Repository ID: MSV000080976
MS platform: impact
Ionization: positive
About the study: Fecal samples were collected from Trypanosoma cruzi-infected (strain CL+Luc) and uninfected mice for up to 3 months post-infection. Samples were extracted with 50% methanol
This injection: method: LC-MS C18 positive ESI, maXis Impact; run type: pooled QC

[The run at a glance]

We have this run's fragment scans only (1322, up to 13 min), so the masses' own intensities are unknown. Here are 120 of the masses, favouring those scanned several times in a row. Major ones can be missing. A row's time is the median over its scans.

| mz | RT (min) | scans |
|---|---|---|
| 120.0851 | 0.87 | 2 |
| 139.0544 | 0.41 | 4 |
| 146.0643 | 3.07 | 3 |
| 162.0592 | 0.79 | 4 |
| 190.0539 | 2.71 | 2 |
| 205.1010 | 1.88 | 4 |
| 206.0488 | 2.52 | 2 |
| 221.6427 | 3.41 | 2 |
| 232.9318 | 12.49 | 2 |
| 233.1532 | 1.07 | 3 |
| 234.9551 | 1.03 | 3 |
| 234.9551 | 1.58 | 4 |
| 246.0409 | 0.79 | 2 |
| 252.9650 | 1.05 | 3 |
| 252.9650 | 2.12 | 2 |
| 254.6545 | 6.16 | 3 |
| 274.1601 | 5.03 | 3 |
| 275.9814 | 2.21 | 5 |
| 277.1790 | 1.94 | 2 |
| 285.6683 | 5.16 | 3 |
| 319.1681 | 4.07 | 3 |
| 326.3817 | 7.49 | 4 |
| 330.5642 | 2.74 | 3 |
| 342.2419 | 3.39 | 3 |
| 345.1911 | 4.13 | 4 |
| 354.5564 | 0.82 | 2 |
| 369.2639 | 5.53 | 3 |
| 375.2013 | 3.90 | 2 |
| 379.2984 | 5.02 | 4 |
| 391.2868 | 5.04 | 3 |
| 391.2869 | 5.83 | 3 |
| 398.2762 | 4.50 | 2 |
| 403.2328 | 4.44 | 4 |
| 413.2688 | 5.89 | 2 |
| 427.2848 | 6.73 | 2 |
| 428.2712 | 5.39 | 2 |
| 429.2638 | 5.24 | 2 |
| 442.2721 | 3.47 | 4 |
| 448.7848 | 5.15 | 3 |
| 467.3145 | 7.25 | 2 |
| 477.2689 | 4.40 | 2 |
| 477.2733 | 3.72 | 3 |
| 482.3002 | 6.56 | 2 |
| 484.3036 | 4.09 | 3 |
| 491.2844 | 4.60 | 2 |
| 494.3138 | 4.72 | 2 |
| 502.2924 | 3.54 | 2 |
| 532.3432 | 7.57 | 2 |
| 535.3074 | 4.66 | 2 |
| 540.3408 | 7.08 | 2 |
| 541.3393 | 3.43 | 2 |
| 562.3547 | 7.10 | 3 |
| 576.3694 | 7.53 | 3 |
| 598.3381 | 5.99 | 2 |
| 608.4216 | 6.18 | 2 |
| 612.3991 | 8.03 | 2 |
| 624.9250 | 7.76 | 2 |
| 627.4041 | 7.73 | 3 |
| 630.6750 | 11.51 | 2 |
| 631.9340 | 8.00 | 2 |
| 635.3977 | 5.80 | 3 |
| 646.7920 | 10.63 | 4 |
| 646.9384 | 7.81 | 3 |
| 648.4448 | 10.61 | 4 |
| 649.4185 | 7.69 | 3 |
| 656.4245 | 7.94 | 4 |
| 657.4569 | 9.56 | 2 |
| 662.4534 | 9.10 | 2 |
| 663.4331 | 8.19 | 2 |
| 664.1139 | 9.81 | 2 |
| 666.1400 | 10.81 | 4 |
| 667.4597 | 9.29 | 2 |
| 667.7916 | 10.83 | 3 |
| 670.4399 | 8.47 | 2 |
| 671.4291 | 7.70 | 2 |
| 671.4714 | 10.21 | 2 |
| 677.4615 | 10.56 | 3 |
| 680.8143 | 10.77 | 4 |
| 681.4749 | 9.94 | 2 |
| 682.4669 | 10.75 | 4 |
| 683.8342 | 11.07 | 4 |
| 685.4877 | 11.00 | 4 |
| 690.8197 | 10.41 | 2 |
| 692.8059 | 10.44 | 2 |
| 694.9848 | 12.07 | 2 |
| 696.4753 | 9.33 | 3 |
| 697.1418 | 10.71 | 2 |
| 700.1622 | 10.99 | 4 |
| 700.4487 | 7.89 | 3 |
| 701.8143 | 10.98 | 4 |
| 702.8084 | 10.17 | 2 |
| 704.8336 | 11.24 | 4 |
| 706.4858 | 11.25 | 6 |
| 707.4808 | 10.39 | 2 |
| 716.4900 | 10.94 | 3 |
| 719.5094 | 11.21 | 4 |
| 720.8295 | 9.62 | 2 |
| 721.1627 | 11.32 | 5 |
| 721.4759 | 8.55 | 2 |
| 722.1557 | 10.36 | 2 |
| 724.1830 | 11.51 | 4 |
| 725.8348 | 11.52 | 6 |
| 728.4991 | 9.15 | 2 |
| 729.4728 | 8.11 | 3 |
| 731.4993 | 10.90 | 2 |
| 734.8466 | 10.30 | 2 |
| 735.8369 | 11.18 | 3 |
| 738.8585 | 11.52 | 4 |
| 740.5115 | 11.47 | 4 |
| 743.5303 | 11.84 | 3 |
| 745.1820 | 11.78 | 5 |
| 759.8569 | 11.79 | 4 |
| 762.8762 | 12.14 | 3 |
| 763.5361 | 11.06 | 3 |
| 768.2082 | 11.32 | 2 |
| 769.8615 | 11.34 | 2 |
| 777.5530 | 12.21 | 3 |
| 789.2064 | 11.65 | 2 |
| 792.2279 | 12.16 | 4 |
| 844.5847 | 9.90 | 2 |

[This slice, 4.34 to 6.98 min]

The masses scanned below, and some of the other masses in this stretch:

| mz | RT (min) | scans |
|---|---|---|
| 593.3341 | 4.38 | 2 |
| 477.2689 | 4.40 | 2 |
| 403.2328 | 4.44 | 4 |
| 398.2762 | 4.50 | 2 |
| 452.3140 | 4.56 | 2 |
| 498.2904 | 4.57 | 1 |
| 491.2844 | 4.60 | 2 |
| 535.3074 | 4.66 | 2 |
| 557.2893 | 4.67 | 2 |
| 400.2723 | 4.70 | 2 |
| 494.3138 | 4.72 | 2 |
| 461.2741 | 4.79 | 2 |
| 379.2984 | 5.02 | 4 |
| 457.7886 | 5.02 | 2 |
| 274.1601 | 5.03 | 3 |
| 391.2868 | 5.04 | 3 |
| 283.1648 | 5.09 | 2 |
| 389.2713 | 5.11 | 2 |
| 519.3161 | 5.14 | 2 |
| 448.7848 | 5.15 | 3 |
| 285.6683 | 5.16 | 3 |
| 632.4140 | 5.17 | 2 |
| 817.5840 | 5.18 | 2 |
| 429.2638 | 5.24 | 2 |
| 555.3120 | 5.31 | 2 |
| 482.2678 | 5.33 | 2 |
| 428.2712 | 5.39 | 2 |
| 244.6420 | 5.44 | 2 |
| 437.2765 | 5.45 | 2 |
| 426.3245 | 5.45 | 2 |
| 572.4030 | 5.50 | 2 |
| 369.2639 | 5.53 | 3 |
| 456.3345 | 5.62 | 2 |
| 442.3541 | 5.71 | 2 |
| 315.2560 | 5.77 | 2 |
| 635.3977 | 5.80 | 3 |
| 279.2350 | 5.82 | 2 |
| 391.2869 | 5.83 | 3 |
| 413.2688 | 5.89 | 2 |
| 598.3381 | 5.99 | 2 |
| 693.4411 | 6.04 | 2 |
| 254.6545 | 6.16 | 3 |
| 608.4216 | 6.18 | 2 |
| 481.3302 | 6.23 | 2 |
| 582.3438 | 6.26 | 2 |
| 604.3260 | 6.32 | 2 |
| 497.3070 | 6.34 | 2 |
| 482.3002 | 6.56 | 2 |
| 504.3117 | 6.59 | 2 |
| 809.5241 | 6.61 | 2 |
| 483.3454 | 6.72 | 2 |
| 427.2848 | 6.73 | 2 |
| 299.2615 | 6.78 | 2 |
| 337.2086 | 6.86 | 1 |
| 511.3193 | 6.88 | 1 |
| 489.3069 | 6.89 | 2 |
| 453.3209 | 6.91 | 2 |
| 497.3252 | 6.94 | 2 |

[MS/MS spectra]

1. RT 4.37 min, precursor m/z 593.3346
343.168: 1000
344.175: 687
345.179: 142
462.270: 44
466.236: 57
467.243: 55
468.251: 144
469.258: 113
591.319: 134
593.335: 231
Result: C33H45N4O6+; most likely C33H44N4O6 as [M+H]+. No structure assigned. Confidence 0.88. Likely class: Tetrapyrroles and derivatives.
Structure candidates for C33H44N4O6 [M+H]+, most likely first: 12% CCC1=C(C)C(=O)NC1CC1=NC(=Cc2[nH]c(CC3NC(=O)C(CC)C3C)c(C)c2CCC(=O)O)C(CCC(=O)O)=C1C (in silico) | 4% CCC=C(C)C(Cc1[nH]c(C=C2N=C(CC3NC(=O)C(C)=C3CC)C(C)=C2CCC(=O)O)c(CCC(=O)O)c1C)NC=O | 84% none of these
Peak formulas, by exact mass: 593.335 precursor | 469.258 C28H37O6+ | 468.251 C26H34N3O5+ | 467.243 C28H35O6+

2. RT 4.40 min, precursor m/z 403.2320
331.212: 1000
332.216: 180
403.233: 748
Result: C18H36NaO8+; most likely C18H36O8 as [M+Na]+. No structure assigned. Confidence 0.85.

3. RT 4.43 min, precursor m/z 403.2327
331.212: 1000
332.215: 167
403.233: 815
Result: C18H36NaO8+; most likely C18H36O8 as [M+Na]+. No structure assigned. Confidence 0.85.

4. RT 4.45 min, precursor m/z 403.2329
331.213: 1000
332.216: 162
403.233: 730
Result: C18H36NaO8+; most likely C18H36O8 as [M+Na]+. No structure assigned. Confidence 0.85.

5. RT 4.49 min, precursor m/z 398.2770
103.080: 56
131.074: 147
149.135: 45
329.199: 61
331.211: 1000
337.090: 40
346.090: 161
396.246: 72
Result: Comes out with scan 2, and the two masses fit one molecule, C18H36O8, as [M+Na]+ there and [M+NH4]+ here. The ion is then C18H40NO8+.
Peak formulas, by exact mass: 331.211 C17H31O6+

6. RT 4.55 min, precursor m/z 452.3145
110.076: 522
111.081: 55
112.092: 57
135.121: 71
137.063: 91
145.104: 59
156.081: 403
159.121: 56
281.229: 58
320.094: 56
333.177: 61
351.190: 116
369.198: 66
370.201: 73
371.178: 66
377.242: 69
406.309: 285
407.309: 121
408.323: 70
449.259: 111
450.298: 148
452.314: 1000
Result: Tentative composition C24H42N3O5+.

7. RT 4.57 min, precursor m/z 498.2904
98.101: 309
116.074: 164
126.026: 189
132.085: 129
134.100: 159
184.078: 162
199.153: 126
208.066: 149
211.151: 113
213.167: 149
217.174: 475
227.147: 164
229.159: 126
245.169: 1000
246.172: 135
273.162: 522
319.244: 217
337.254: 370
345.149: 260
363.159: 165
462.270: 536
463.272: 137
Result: Tentative composition C26H44NO6S+.

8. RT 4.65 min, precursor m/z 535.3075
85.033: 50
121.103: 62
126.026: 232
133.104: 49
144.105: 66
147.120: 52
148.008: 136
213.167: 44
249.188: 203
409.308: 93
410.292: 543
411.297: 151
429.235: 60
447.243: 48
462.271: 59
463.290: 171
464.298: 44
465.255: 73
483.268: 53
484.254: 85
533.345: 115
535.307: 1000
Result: Tentative composition C25H47N2O8S+. Confidence 0.64.
Structure candidates for C25H46N2O8S [M+H]+, most likely first: 22% C[N+](C)(C)CC(CC(=O)[O-])OC(=O)CCCCCCCC=CCCCCCC(=O)NCCS(=O)(=O)O (in silico) | 78% none of these
Peak formulas, by exact mass: 535.307 precursor | 465.255 C22H41O8S+ (C3H6N2 lost) | 463.290 C22H43N2O6S+ (C3H4O2 lost) | 447.243 C22H39O7S+ (C3H8N2O lost) | 429.235 C22H37O6S+ | 409.308 C23H41N2O4+ | 213.167 C13H25S+ | 148.008 C4H6NO3S+ | 147.120 C8H19S+ | 133.104 C7H17S+ | 121.103 C9H13+

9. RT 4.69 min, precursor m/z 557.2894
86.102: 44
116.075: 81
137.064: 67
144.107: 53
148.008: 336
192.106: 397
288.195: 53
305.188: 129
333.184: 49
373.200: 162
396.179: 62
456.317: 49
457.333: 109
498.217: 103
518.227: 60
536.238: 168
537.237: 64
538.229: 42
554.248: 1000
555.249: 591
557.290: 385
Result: Tentative composition C25H46N2NaO8S+. Another ion of the same compound would help confirm this.

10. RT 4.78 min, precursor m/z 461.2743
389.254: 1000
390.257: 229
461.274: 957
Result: C21H42NaO9+; most likely C21H42O9 as [M+Na]+. No structure assigned. Confidence 0.78.
Structure candidates for C21H42O9 [M+Na]+, most likely first: 24% CC(O)COC(C)COC(C)COC(C)COC(C)COC(C)COCCC(=O)O | 11% CC(O)COC(C)COC(C)COC(C)COC(C)COC(C)COC(C)C(=O)O (in silico) | 65% none of these

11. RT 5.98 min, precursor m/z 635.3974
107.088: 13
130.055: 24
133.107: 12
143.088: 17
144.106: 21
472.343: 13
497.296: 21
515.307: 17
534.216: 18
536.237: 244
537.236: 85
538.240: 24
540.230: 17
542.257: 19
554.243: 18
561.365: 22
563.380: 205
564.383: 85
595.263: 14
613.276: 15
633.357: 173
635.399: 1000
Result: Tentative composition C30H60NaO12+. Another ion of the same compound would help confirm this.

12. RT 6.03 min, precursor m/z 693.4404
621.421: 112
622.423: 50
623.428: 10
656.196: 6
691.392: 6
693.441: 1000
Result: C33H66NaO13+; most likely C33H66O13 as [M+Na]+. No structure assigned. Another ion of the same compound would help confirm this. Confidence 0.83.

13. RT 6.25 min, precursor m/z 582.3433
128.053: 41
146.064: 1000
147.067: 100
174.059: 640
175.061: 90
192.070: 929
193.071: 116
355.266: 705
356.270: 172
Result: The ion is C34H48NO7+. This scan alone may not settle the call. Some main peaks are unassigned, so the spectrum may be mixed.

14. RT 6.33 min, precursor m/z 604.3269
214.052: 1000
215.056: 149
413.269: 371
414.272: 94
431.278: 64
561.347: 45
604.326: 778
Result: Tentative composition C34H47NNaO7+. Confidence 0.64.
Structure candidates for C34H47NO7 [M+Na]+, most likely first: 23% CC(CCC(=O)O)C1CCC2C3C(O)CC4CC(OC(=O)CC5C(=O)Nc6ccccc65)CCC4(C)C3CC(O)C12C (in silico) | 77% none of these
Peak formulas, by exact mass: 604.326 precursor | 214.052 C12H8NO3+

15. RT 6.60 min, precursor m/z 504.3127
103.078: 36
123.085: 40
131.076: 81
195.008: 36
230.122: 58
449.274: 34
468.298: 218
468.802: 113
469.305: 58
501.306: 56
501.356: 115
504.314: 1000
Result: Tentative composition C25H47NO7P+. May be an in-source fragment.

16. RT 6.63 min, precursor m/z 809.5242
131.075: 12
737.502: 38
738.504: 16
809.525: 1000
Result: C39H78NaO15+; most likely C39H78O15 as [M+Na]+. No structure assigned. Another ion of the same compound would help confirm this. Confidence 0.71.
Peak formulas, by exact mass: 809.525 precursor | 737.502 C36H74NaO13+ (C3H4O2 lost)

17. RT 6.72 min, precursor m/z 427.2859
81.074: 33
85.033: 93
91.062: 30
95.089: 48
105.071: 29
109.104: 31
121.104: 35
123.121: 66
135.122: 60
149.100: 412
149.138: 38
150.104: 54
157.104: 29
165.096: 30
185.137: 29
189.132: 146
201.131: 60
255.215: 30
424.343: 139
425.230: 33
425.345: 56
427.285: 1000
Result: Tentative composition C25H40NaO4+. Another ion of the same compound would help confirm this.

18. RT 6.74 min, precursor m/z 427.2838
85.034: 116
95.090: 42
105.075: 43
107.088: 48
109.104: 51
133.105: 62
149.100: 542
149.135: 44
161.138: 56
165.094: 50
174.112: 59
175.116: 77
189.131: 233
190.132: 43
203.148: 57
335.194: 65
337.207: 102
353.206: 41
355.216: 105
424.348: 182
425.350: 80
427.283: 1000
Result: Tentative composition C25H40NaO4+. Another ion of the same compound would help confirm this. Some main peaks are unassigned, so the spectrum may be mixed.

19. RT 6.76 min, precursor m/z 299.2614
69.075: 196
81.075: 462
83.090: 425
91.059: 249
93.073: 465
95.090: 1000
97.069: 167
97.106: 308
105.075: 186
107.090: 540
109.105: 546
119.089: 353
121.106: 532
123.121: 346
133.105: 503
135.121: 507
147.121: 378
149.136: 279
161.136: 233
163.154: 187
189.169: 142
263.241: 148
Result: The ion is C18H35O3+. This scan alone may not settle the call. Some main peaks are unassigned, so the spectrum may be mixed.

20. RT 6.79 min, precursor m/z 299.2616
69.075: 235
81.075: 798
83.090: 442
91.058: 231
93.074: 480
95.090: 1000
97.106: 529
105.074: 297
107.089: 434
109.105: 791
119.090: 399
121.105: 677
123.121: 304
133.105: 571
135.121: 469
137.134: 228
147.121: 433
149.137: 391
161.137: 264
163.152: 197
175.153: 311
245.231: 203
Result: The ion is C18H35O3+. This scan alone may not settle the call. Some main peaks are unassigned, so the spectrum may be mixed.

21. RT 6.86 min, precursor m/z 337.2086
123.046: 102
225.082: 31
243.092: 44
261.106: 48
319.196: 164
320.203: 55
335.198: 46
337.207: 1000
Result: Mass differences fit H2O to 319.196. Tentative formulas, best first: C17H29N4OS+, score 0.21.

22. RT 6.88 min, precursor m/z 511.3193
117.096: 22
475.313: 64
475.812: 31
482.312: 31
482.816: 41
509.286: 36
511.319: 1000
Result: The ion is C26H49NaO6P+. Another ion of the same compound would help confirm this.

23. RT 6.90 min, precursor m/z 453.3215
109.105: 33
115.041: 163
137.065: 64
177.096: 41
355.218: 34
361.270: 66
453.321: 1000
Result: C24H46NaO6+; most likely C24H46O6 as [M+Na]+. No structure assigned. This scan alone may not settle the call. Confidence 0.86.
Peak formulas, by exact mass: 453.321 precursor | 361.270 C21H38NaO3+ (C3H8O3 lost) | 115.041 C5H7O3+

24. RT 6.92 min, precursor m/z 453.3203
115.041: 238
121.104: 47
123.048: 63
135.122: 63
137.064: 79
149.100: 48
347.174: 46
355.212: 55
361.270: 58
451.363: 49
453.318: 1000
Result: The ion is C24H46NaO6+. This scan alone may not settle the call.

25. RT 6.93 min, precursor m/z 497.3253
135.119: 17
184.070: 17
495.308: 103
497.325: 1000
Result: Tentative composition C29H46NaO5+. This scan alone may not settle the call.

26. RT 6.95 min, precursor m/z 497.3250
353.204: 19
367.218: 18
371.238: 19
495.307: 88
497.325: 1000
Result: Tentative composition C29H46NaO5+. This scan alone may not settle the call.

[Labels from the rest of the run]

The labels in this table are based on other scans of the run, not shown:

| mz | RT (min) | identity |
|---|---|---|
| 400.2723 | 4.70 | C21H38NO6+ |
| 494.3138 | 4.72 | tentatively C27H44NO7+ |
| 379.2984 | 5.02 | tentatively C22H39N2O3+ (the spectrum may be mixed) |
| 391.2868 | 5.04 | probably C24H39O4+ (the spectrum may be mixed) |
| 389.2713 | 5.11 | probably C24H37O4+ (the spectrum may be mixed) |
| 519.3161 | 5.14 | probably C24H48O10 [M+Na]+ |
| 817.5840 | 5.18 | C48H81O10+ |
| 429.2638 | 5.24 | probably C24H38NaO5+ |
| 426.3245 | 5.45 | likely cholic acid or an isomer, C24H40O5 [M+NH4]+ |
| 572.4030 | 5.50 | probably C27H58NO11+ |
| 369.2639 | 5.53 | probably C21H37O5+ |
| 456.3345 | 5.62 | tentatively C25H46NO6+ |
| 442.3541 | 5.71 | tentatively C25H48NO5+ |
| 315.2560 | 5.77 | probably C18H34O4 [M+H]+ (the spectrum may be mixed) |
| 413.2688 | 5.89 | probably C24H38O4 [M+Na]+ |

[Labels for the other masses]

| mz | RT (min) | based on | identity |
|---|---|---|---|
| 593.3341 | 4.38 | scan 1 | probably C33H44N4O6 [M+H]+ |
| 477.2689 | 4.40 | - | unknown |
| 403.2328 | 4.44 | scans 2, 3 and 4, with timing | probably [M+Na]+ of the molecule that gives 398.2762 (C18H36O8) |
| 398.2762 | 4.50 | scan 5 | probably C18H36O8 [M+NH4]+ |
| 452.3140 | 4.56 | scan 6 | tentatively C24H42N3O5+ |
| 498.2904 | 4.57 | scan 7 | tentatively C26H44NO6S+ |
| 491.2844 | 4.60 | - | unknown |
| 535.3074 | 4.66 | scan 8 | tentatively C25H47N2O8S+ |
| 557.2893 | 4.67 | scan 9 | tentatively C25H46N2NaO8S+ |
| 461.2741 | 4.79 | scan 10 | probably C21H42O9 [M+Na]+ |
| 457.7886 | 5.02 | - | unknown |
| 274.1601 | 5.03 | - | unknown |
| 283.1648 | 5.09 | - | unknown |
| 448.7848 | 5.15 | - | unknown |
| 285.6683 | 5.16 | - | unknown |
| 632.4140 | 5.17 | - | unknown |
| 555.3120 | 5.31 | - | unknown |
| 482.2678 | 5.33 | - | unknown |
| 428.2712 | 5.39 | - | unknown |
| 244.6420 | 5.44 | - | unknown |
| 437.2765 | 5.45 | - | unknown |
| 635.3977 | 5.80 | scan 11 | tentatively C30H60NaO12+ |
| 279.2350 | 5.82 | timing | probably [M+H-2H2O]+ of the molecule that gives 315.2560 (C18H34O4) |
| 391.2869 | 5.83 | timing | probably [M+H]+ of the molecule that gives 413.2688 (C24H38O4) |
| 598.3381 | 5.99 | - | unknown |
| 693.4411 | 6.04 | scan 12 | probably C33H66O13 [M+Na]+ |
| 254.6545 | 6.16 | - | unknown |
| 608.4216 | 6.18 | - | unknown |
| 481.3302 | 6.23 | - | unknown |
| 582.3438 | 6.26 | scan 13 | probably C34H48NO7+ (the spectrum may be mixed) |
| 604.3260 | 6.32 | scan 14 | tentatively C34H47NNaO7+ |
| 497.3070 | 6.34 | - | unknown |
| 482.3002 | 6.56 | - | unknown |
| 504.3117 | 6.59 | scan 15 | tentatively C25H47NO7P+ |
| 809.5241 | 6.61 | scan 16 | probably C39H78O15 [M+Na]+ |
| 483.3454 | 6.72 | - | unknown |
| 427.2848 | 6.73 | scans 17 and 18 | tentatively C25H40NaO4+ |
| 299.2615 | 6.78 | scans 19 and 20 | probably C18H35O3+ (the spectrum may be mixed) |
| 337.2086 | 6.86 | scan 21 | unknown |
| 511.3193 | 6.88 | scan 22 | probably C26H49NaO6P+ |
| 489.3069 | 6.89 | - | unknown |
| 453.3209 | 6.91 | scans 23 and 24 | probably C24H46O6 [M+Na]+ |
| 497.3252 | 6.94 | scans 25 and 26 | tentatively C29H46NaO5+ |

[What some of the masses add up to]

- At 4.50 min, 2 masses probably come from one molecule, C18H36O8: 398.2762 [M+NH4]+ and 403.2328 [M+Na]+.
- At 5.77 min, 2 masses probably come from one molecule, C18H34O4: 315.2560 [M+H]+ and 279.2350 [M+H-2H2O]+.
- At 5.89 min, 2 masses probably come from one molecule, C24H38O4: 413.2688 [M+Na]+ and 391.2869 [M+H]+.